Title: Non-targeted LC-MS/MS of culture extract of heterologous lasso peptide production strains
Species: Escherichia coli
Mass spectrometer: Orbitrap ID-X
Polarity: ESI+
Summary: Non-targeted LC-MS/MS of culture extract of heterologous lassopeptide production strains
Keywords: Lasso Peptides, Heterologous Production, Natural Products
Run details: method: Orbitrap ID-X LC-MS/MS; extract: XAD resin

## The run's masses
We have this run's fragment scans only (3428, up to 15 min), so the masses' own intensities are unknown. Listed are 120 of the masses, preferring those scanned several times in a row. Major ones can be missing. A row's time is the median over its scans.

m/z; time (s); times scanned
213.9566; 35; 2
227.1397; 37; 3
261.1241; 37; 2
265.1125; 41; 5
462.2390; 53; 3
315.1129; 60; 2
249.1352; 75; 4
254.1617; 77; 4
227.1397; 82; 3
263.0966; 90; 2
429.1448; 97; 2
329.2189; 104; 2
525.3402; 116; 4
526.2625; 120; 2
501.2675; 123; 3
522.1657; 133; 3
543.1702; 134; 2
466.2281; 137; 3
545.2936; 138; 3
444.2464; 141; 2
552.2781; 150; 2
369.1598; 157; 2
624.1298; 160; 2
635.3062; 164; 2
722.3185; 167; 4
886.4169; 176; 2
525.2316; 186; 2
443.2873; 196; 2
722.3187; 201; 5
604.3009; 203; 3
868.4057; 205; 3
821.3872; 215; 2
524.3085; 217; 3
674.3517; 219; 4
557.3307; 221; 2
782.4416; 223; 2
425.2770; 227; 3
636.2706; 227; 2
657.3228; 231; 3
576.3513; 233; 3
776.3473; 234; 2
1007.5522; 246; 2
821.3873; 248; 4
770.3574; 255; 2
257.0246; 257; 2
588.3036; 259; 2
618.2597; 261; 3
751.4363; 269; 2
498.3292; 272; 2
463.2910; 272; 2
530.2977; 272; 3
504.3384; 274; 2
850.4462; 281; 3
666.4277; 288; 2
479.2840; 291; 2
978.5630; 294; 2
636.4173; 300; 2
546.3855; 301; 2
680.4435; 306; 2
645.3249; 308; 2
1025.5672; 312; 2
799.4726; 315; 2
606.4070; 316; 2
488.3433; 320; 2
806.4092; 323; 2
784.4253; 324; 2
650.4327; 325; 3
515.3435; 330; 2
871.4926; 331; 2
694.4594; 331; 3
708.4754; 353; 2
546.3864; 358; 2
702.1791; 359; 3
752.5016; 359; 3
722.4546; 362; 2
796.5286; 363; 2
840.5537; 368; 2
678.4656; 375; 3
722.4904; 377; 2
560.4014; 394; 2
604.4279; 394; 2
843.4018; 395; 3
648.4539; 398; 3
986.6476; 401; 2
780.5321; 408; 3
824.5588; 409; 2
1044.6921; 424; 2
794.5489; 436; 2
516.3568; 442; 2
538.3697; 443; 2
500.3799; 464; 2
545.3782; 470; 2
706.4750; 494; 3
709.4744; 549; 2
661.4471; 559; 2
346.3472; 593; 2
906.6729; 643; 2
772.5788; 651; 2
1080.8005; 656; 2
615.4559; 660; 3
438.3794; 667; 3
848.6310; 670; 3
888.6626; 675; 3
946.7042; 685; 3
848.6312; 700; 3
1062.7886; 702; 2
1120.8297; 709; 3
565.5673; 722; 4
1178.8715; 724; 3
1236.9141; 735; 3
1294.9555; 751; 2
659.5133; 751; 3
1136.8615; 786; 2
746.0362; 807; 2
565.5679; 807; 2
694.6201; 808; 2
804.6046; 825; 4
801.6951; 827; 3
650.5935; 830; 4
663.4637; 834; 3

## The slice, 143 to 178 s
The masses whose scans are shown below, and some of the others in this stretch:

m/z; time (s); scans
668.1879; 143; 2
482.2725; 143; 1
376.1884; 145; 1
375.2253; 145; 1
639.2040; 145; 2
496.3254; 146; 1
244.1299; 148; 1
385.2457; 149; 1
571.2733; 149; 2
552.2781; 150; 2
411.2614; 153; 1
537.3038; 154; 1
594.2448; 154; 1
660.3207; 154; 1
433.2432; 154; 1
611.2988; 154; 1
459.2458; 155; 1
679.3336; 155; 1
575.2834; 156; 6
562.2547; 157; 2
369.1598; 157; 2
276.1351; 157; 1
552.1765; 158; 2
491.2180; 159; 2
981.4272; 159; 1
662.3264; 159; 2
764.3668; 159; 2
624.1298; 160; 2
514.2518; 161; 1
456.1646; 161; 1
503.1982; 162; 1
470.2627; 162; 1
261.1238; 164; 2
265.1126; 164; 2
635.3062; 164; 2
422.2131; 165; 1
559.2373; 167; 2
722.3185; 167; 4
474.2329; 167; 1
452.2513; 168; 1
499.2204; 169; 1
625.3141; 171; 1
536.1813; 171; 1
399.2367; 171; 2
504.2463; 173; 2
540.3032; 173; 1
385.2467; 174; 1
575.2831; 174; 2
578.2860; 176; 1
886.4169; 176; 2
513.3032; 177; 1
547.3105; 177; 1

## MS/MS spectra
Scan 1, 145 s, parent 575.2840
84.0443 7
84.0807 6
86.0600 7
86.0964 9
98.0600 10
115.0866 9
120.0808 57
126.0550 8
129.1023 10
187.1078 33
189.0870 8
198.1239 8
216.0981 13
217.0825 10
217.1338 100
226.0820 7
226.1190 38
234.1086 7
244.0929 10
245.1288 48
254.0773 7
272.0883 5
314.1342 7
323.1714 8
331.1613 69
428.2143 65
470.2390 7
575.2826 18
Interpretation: [M+H]+ of C27H38N6O8; probably NC(=O)CCC(NC(=O)C1CCCN1C(=O)C1CCCN1C(=O)C(N)Cc1ccccc1)C(=O)NC(CO)C(=O)O or a near isomer. Estimated probability 0.77.
Annotated peaks:
84.0443 = C4H6NO+
84.0807 = C5H10N+
86.0600 = C4H8NO+
86.0964 = C5H12N+
98.0600 = C5H8NO+
115.0866 = C5H11N2O+
120.0808 = C8H10N+
126.0550 = C6H8NO2+
129.1023 = C6H13N2O+
187.1078 = C8H15N2O3+
189.0870 = C7H13N2O4+
198.1239 = C9H16N3O2+
216.0981 = C8H14N3O4+
217.1338 = C13H17N2O+
226.0820 = C9H12N3O4+
226.1190 = C10H16N3O3+
234.1086 = C8H16N3O5+
244.0929 = C9H14N3O5+
245.1288 = C14H17N2O2+
254.0773 = C10H12N3O5+
272.0883 = C10H14N3O6+
314.1342 = C13H20N3O6+
331.1613 = C13H23N4O6+
428.2143 = C18H30N5O7+
470.2390 = C24H32N5O5+
575.2826 = C27H39N6O8+ (precursor)

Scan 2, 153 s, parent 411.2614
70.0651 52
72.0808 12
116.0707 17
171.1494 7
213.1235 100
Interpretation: [M+H]+ of C20H34N4O5; probably CC(C)C(N)C(=O)NC(C(=O)N1CCCC1C(=O)N1CCCC1C(=O)O)C(C)C or a near isomer. Estimated probability 0.76. Likely class: Polypeptides.
Annotated peaks:
70.0651 = C4H8N+
72.0808 = C4H10N+
116.0707 = C5H10NO2+
171.1494 = C9H19N2O+
213.1235 = C10H17N2O3+

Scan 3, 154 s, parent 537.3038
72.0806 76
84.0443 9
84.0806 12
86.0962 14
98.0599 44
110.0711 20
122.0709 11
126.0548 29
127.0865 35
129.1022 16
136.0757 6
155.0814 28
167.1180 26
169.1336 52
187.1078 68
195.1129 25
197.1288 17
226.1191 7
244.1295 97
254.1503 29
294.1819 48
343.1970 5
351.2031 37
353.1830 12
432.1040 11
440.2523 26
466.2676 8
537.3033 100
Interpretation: C25H41N6O7+; most likely C25H40N6O7 as [M+H]+. No structure assigned. Estimated probability 0.99. Likely class: Polypeptides.
Annotated peaks:
72.0806 = C4H10N+
84.0443 = C4H6NO+
84.0806 = C5H10N+
86.0962 = C5H12N+
98.0599 = C5H8NO+
110.0711 = C5H8N3+
122.0709 = C6H8N3+
126.0548 = C6H8NO2+
127.0865 = C6H11N2O+
129.1022 = C6H13N2O+
136.0757 = C8H10NO+
155.0814 = C7H11N2O2+
167.1180 = C9H15N2O+
169.1336 = C9H17N2O+
187.1078 = C8H15N2O3+
195.1129 = C10H15N2O2+
197.1288 = C10H17N2O2+
226.1191 = C10H16N3O3+
244.1295 = C10H18N3O4+
254.1503 = C12H20N3O3+
294.1819 = C15H24N3O3+
343.1970 = C15H27N4O5+
351.2031 = C17H27N4O4+
353.1830 = C16H25N4O5+
537.3033 = C25H41N6O7+ (precursor)
Structure candidates for C25H40N6O7 [M+H]+, most likely first:
CC(NC(=O)C1CCCN1C(=O)CNC(=O)C(NC(=O)C1CCCN1C(=O)C1CCCN1)C(C)C)C(=O)O (in silico), p=0.10
other, p=0.90

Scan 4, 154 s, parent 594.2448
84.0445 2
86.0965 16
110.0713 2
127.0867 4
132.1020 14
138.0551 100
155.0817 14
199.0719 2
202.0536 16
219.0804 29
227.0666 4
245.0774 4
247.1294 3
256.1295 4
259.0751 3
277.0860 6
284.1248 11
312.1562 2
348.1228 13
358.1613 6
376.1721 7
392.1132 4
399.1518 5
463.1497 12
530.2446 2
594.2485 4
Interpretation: C23H40N5O11S+; most likely C23H39N5O11S as [M+H]+. No structure assigned. Estimated probability 0.95.
Annotated peaks:
86.0965 = C5H12N+
127.0867 = C6H11N2O+
132.1020 = C6H14NO2+
138.0551 = C7H8NO2+
155.0817 = C7H11N2O2+
202.0536 = C8H12NO3S+
227.0666 = C9H11N2O5+
245.0774 = C9H13N2O6+
256.1295 = C11H18N3O4+
284.1248 = C12H18N3O5+
348.1228 = C13H22N3O6S+
358.1613 = C15H24N3O7+
376.1721 = C15H26N3O8+
399.1518 = C16H23N4O8+
463.1497 = C17H27N4O9S+
594.2485 = C23H40N5O11S+ (precursor)

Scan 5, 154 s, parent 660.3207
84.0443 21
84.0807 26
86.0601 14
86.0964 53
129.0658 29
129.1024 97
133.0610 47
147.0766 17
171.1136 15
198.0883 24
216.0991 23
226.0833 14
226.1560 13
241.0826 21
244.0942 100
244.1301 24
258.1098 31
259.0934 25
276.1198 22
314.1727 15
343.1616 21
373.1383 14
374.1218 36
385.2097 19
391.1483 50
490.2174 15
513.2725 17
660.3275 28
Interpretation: C27H46N7O12+; most likely C27H45N7O12 as [M+H]+. No structure assigned. Estimated probability 0.96. Likely class: Polypeptides.
Annotated peaks:
84.0443 = C4H6NO+
84.0807 = C5H10N+
86.0601 = C4H8NO+
86.0964 = C5H12N+
129.0658 = C5H9N2O2+
129.1024 = C6H13N2O+
133.0610 = C4H9N2O3+
147.0766 = C5H11N2O3+
171.1136 = C8H15N2O2+
198.0883 = C8H12N3O3+
216.0991 = C9H10N7+
226.1560 = C11H20N3O2+
244.0942 = C10H10N7O+
258.1098 = C11H12N7O+
314.1727 = C15H20N7O+
343.1616 = C14H23N4O6+
373.1383 = C16H23NO9+•
374.1218 = C16H22O10+•
490.2174 = C24H32N3O8+
660.3275 = C27H46N7O12+ (precursor)

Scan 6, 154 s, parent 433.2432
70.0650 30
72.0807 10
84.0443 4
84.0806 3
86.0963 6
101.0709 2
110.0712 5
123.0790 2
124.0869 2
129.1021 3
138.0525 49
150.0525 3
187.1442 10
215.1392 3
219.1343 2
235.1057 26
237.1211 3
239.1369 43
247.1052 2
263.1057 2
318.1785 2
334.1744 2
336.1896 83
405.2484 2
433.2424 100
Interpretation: Comes out with scan 2, and together they fit one molecule, C20H34N4O5, as [M+H]+ there and [M+Na]+ here. The ion is then C20H34N4NaO5+.
Annotated peaks:
70.0650 = C4H8N+
72.0807 = C4H10N+
84.0443 = C4H6NO+
86.0963 = C5H12N+
110.0712 = C5H8N3+
138.0525 = C5H9NNaO2+
187.1442 = C9H19N2O2+
215.1392 = C10H19N2O3+
235.1057 = C10H16N2NaO3+
239.1369 = C10H20N2NaO3+
336.1896 = C15H27N3NaO4+
433.2424 = C20H34N4NaO5+ (precursor)
Structure candidates for C20H34N4O5 [M+Na]+, most likely first:
CC(C)C(N)C(=O)NC(C(=O)N1CCCC1C(=O)N1CCCC1C(=O)O)C(C)C, p=0.34
other, p=0.66

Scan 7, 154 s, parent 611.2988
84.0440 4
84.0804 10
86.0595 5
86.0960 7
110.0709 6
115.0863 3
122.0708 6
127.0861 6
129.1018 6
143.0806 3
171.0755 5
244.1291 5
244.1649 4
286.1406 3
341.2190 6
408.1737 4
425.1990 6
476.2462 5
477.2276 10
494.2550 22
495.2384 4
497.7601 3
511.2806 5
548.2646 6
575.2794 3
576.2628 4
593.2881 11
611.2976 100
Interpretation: Ion formula probably C34H39N6O5+. Estimated probability 0.56.
Annotated peaks:
84.0440 = C4H6NO+
84.0804 = C5H10N+
86.0595 = C4H8NO+
86.0960 = C5H12N+
110.0709 = C5H8N3+
115.0863 = C5H11N2O+
122.0708 = C6H8N3+
127.0861 = C6H11N2O+
129.1018 = C6H13N2O+
171.0755 = C5H9N5O2+•
244.1291 = C10H18N3O4+
244.1649 = C11H22N3O3+
286.1406 = C12H20N3O5+
341.2190 = C16H29N4O4+
408.1737 = C31H22N+
477.2276 = C30H29N4O2+
494.2550 = C30H32N5O2+
495.2384 = C30H31N4O3+
511.2806 = C30H35N6O2+
548.2646 = C33H34N5O3+
576.2628 = C34H34N5O4+
593.2881 = C34H37N6O4+
611.2976 = C34H39N6O5+ (precursor)

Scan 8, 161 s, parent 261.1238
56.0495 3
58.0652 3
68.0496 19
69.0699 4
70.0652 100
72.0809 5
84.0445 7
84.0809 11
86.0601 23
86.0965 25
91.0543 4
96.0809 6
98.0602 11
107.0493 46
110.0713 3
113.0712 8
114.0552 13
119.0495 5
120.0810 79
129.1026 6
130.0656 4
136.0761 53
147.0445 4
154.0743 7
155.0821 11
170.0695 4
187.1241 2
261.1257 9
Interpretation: The ion is C14H17N2O3+. Estimated probability 1.00.
Annotated peaks:
68.0496 = C4H6N+
70.0652 = C4H8N+
72.0809 = C4H10N+
84.0445 = C4H6NO+
84.0809 = C5H10N+
86.0601 = C4H8NO+
86.0965 = C5H12N+
91.0543 = C7H7+
96.0809 = C6H10N+
98.0602 = C5H8NO+
107.0493 = C7H7O+
113.0712 = C5H9N2O+
114.0552 = C5H8NO2+
119.0495 = C8H7O+
120.0810 = C8H10N+
129.1026 = C6H13N2O+
136.0761 = C8H10NO+
155.0821 = C7H11N2O2+
261.1257 = C14H17N2O3+ (precursor)

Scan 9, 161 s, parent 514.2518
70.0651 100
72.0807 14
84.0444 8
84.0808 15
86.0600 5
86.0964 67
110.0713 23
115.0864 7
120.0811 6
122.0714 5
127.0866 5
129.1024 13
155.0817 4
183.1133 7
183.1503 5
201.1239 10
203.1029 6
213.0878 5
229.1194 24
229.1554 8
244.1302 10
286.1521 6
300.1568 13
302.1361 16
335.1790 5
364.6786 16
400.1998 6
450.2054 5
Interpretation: Low-mass fragments fit 129.1024 C6H13N2O+, 122.0714 C6H8N3+, 120.0811 C8H10N+, 115.0864 C5H11N2O+, 110.0713 C5H8N3+, 86.0964 C5H12N+, 84.0808 C5H10N+, 84.0444 C4H6NO+, 72.0807 C4H10N+, 70.0651 C4H8N+. Commonly read as 110.0713 (histidine immonium), 86.0964 (leucine or isoleucine immonium), 70.0651 (proline immonium), though other structures fit. Formula: undetermined. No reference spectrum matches.

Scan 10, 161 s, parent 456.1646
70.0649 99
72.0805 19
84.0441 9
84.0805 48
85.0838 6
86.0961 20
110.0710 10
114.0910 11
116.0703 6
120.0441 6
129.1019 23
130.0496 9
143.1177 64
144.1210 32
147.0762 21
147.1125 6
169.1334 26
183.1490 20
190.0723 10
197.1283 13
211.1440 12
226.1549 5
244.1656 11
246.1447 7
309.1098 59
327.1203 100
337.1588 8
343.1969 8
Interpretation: C20H22N7O6+; most likely C20H21N7O6 as [M+H]+. No structure assigned. Estimated probability 0.88. Likely class: Carboxylic acids and derivatives. This scan alone may not settle the call.
Annotated peaks:
70.0649 = C4H8N+
72.0805 = C4H10N+
84.0441 = C4H6NO+
84.0805 = C5H10N+
86.0961 = C5H12N+
110.0710 = C5H8N3+
114.0910 = C6H12NO+
116.0703 = C5H10NO2+
120.0441 = C7H6NO+
129.1019 = C6H13N2O+
130.0496 = C5H8NO3+
143.1177 = C7H15N2O+
147.0762 = C5H11N2O3+
147.1125 = C6H15N2O2+
190.0723 = C8H8N5O+
197.1283 = C10H17N2O2+
309.1098 = C15H13N6O2+
327.1203 = C15H15N6O3+

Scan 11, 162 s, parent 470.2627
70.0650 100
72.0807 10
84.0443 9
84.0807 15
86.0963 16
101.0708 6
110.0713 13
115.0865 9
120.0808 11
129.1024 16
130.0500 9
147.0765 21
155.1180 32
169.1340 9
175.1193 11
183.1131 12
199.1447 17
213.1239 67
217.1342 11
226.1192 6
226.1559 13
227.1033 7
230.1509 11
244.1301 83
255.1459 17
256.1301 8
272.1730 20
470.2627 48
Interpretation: C21H36N5O7+; most likely C21H35N5O7 as [M+H]+. No structure assigned. This scan alone may not settle the call. Estimated probability 0.82.
Annotated peaks:
70.0650 = C4H8N+
72.0807 = C4H10N+
84.0443 = C4H6NO+
84.0807 = C5H10N+
86.0963 = C5H12N+
101.0708 = C4H9N2O+
110.0713 = C5H8N3+
115.0865 = C5H11N2O+
120.0808 = C8H10N+
129.1024 = C6H13N2O+
130.0500 = C5H8NO3+
147.0765 = C5H11N2O3+
155.1180 = C8H15N2O+
169.1340 = C9H17N2O+
175.1193 = C6H15N4O2+
183.1131 = C9H15N2O2+
199.1447 = C10H19N2O2+
213.1239 = C10H17N2O3+
217.1342 = C13H17N2O+
226.1192 = C10H16N3O3+
226.1559 = C11H20N3O2+
227.1033 = C10H15N2O4+
230.1509 = C10H20N3O3+
244.1301 = C10H18N3O4+
255.1459 = C11H19N4O3+
256.1301 = C11H18N3O4+
470.2627 = C21H36N5O7+ (precursor)

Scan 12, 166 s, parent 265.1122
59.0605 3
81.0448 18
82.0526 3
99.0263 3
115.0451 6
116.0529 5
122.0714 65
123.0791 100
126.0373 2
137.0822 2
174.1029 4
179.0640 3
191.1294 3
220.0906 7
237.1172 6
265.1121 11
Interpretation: The ion is C12H17N4OS+. Estimated probability 1.00. Likely class: Diazines.
Annotated peaks:
81.0448 = C4H5N2+
116.0529 = C5H10NS+
122.0714 = C6H8N3+
123.0791 = C6H9N3+•
174.1029 = C10H12N3+
220.0906 = C11H14N3S+
237.1172 = C11H17N4S+
265.1121 = C12H17N4OS+ (precursor)

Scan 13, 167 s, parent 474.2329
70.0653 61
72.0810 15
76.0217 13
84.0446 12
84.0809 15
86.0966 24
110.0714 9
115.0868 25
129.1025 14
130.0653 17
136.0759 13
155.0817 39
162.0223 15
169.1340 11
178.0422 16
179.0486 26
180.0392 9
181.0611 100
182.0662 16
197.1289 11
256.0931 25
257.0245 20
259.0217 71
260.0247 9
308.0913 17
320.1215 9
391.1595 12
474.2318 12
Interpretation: Low-mass fragments fit 169.1340 C9H17N2O+, 155.0817 C7H11N2O2+, 136.0759 C8H10NO+, 130.0653 C9H8N+, 129.1025 C6H13N2O+, 115.0868 C5H11N2O+, 110.0714 C5H8N3+, 86.0966 C5H12N+, 84.0809 C5H10N+, 84.0446 C4H6NO+, 72.0810 C4H10N+, 70.0653 C4H8N+. Commonly read as 130.0653 (indole methylene), 86.0966 (leucine or isoleucine immonium), 70.0653 (proline immonium), though other structures fit. Formula: undetermined. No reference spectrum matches.

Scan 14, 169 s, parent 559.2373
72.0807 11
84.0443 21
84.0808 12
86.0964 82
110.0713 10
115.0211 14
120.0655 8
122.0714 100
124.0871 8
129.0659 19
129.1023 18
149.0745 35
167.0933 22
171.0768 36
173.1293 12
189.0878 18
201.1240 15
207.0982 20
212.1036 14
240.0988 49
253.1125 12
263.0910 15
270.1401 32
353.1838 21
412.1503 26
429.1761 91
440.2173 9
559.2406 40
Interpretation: C23H39N6O6S2+; most likely C23H38N6O6S2 as [M+H]+. No structure assigned. This scan alone may not settle the call. Estimated probability 0.77.
Annotated peaks:
72.0807 = C4H10N+
84.0443 = C4H6NO+
84.0808 = C5H10N+
86.0964 = C5H12N+
110.0713 = C5H8N3+
115.0211 = C5H7OS+
120.0655 = C4H10NO3+
122.0714 = C6H8N3+
124.0871 = C6H10N3+
129.0659 = C5H9N2O2+
129.1023 = C6H13N2O+
149.0745 = C5H13N2OS+
167.0933 = C7H11N4O+
171.0768 = C7H11N2O3+
173.1293 = C8H17N2O2+
201.1240 = C9H17N2O3+
212.1036 = C9H14N3O3+
240.0988 = C10H14N3O4+
253.1125 = C11H17N4OS+
263.0910 = C14H15O5+
353.1838 = C17H29N4S2+
412.1503 = C22H26N3OS2+
559.2406 = C23H39N6O6S2+ (precursor)

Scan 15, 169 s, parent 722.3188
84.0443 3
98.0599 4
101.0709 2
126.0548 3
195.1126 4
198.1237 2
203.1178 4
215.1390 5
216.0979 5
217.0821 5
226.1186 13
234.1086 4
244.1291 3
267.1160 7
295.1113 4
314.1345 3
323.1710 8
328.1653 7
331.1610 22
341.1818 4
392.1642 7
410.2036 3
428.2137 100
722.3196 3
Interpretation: Ion formula probably C32H48N7O10S+. Estimated probability 0.67.
Annotated peaks:
203.1178 = C12H15N2O+
215.1390 = C10H19N2O3+
216.0979 = C8H14N3O4+
217.0821 = C8H13N2O5+
226.1186 = C10H16N3O3+
428.2137 = C18H30N5O7+
722.3196 = C32H48N7O10S+ (precursor)
Structure candidates for C32H47N7O10S [M+H]+, most likely first:
CS(=O)CCC(N)C(=O)NC(Cc1ccccc1)C(=O)N1CCCC1C(=O)N1CCCC1C(=O)NC(CCC(N)=O)C(=O)NC(CO)C(=O)O (in silico), p=0.10
other, p=0.90

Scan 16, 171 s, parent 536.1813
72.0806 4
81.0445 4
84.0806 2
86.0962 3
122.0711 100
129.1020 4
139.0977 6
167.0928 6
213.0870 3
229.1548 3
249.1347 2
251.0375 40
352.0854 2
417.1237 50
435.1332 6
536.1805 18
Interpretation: Low-mass fragments fit 167.0928 C7H11N4O+, 139.0977 C6H11N4+, 122.0711 C6H8N3+. Formula: undetermined. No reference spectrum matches.

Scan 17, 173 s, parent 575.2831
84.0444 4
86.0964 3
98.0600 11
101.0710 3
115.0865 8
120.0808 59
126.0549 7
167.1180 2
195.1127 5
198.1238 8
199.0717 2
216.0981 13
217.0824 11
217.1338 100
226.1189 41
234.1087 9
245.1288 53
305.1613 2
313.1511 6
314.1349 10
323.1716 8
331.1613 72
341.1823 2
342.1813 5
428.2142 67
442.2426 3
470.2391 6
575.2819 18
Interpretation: [M+H]+ of C27H38N6O8; probably NC(=O)CCC(NC(=O)C1CCCN1C(=O)C1CCCN1C(=O)C(N)Cc1ccccc1)C(=O)NC(CO)C(=O)O or a near isomer. Estimated probability 0.78.
Annotated peaks:
84.0444 = C4H6NO+
98.0600 = C5H8NO+
115.0865 = C5H11N2O+
120.0808 = C8H10N+
126.0549 = C6H8NO2+
195.1127 = C10H15N2O2+
198.1238 = C9H16N3O2+
216.0981 = C8H14N3O4+
217.1338 = C13H17N2O+
226.1189 = C10H16N3O3+
234.1087 = C8H16N3O5+
245.1288 = C14H17N2O2+
313.1511 = C13H21N4O5+
314.1349 = C13H20N3O6+
323.1716 = C15H23N4O4+
331.1613 = C13H23N4O6+
342.1813 = C19H24N3O3+
428.2142 = C18H30N5O7+
470.2391 = C24H32N5O5+
575.2819 = C27H39N6O8+ (precursor)

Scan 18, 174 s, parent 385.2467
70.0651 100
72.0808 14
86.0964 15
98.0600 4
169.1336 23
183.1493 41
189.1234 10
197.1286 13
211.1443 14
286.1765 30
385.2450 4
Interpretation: C18H33N4O5+; most likely C18H32N4O5 as [M+H]+. No structure assigned. Estimated probability 1.00. Likely class: Polypeptides.
Annotated peaks:
70.0651 = C4H8N+
72.0808 = C4H10N+
86.0964 = C5H12N+
98.0600 = C5H8NO+
169.1336 = C9H17N2O+
183.1493 = C10H19N2O+
189.1234 = C8H17N2O3+
197.1286 = C10H17N2O2+
211.1443 = C11H19N2O2+
286.1765 = C13H24N3O4+
385.2450 = C18H33N4O5+ (precursor)
Structure candidates for C18H32N4O5 [M+H]+, most likely first:
CC(C)CC(NC(=O)C1CCCN1C(=O)C(N)C(C)C)C(=O)NCC(=O)O (in silico), p=0.14
CCC(C)C(NC(=O)C1CCCN1C(=O)C(N)C(C)C)C(=O)NCC(=O)O (in silico), p=0.05
other, p=0.81

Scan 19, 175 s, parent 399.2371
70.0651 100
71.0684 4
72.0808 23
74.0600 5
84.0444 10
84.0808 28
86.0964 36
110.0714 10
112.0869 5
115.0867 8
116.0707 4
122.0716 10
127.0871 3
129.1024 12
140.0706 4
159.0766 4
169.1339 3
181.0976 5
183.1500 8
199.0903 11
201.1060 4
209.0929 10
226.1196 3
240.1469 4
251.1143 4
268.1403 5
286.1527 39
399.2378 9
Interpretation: [M+H]+ of C17H30N6O5; a weak lead is Pyroglutamylisoleucylarginine, CCC(C)C(NC(=O)C1CCC(=O)N1)C(=O)NC(CCCN=C(N)N)C(=O)O or something close to it. This scan alone may not settle the call. Estimated probability 0.57.
Annotated peaks:
70.0651 = C4H8N+
72.0808 = C4H10N+
74.0600 = C3H8NO+
84.0444 = C4H6NO+
84.0808 = C5H10N+
86.0964 = C5H12N+
110.0714 = C5H8N3+
112.0869 = C5H10N3+
115.0867 = C5H11N2O+
122.0716 = C6H8N3+
129.1024 = C6H13N2O+
159.0766 = C6H11N2O3+
181.0976 = C9H13N2O2+
183.1500 = C10H19N2O+
209.0929 = C10H13N2O3+
268.1403 = C11H18N5O3+
399.2378 = C17H31N6O5+ (precursor)

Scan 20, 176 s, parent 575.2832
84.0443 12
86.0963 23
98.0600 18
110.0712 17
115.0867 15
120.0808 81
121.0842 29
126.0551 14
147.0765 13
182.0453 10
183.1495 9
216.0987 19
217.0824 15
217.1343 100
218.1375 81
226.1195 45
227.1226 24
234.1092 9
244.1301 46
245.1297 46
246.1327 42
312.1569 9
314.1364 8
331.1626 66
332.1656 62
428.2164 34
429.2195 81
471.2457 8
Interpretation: [M+H]+ of C27H38N6O8; probably NC(=O)CCC(NC(=O)C1CCCN1C(=O)C1CCCN1C(=O)C(N)Cc1ccccc1)C(=O)NC(CO)C(=O)O or a near isomer. Estimated probability 0.71. Likely class: Polypeptides.
Annotated peaks:
84.0443 = C4H6NO+
86.0963 = C5H12N+
98.0600 = C5H8NO+
110.0712 = C5H8N3+
115.0867 = C5H11N2O+
120.0808 = C8H10N+
126.0551 = C6H8NO2+
147.0765 = C5H11N2O3+
183.1495 = C10H19N2O+
216.0987 = C8H14N3O4+
217.1343 = C13H17N2O+
226.1195 = C10H16N3O3+
234.1092 = C8H16N3O5+
244.1301 = C10H18N3O4+
332.1656 = C22H22NO2+
471.2457 = C21H35N4O8+

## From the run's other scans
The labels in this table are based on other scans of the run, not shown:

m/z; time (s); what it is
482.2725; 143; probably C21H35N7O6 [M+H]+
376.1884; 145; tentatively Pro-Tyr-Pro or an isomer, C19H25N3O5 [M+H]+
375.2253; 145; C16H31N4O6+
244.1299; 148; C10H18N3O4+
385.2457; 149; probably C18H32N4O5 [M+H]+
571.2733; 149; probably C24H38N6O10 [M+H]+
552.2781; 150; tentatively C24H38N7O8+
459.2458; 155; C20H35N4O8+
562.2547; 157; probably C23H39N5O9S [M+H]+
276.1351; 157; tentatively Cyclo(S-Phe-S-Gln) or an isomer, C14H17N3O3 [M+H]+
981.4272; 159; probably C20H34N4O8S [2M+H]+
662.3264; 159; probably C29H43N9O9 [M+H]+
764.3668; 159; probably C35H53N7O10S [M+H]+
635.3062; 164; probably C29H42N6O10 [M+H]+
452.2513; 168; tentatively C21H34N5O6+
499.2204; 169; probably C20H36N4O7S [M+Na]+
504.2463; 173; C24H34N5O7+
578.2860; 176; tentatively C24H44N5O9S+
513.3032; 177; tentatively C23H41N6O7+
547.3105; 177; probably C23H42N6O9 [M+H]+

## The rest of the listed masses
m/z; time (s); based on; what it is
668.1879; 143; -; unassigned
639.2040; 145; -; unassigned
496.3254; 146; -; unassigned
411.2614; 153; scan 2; likely CC(C)C(N)C(=O)NC(C(=O)N1CCCC1C(=O)N1CCCC1C(=O)O)C(C)C or an isomer, C20H34N4O5 [M+H]+
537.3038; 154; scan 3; probably C25H40N6O7 [M+H]+
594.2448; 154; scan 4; probably C23H39N5O11S [M+H]+
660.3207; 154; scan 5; probably C27H45N7O12 [M+H]+
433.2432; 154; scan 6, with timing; probably [M+Na]+ of the molecule that gives 411.2614 (C20H34N4O5)
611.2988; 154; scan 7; tentatively C34H39N6O5+
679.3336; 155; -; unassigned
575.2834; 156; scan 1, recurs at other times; likely NC(=O)CCC(NC(=O)C1CCCN1C(=O)C1CCCN1C(=O)C(N)Cc1ccccc1)C(=O)NC(CO)C(=O)O or an isomer, C27H38N6O8 [M+H]+ (perhaps background, or a peak's tail)
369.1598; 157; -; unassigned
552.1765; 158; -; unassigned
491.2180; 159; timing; probably [M+H]+ of the molecule that gives 981.4272 (C20H34N4O8S)
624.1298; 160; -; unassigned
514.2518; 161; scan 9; unassigned
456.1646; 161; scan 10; probably C20H21N7O6 [M+H]+
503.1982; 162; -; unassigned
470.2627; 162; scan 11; probably C21H35N5O7 [M+H]+
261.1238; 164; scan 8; C14H17N2O3+
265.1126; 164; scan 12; C12H17N4OS+
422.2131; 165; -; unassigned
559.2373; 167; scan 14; probably C23H38N6O6S2 [M+H]+
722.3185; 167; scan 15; tentatively C32H48N7O10S+
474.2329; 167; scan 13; unassigned
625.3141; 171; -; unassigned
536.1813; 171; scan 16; unassigned
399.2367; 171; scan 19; tentatively Pyroglutamylisoleucylarginine or an isomer, C17H30N6O5 [M+H]+
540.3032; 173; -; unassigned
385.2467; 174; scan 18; probably C18H32N4O5 [M+H]+
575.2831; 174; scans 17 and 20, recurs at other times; likely NC(=O)CCC(NC(=O)C1CCCN1C(=O)C1CCCN1C(=O)C(N)Cc1ccccc1)C(=O)NC(CO)C(=O)O or an isomer, C27H38N6O8 [M+H]+ (perhaps background, or a peak's tail)
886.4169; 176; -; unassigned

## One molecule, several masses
- At 153 s, 2 masses probably come from one molecule, likely CC(C)C(N)C(=O)NC(C(=O)N1CCCC1C(=O)N1CCCC1C(=O)O)C(C)C or an isomer (C20H34N4O5): 411.2614 [M+H]+ and 433.2432 [M+Na]+.
- At 159 s, 2 masses probably come from one molecule, C20H34N4O8S: 981.4272 [2M+H]+ and 491.2180 [M+H]+.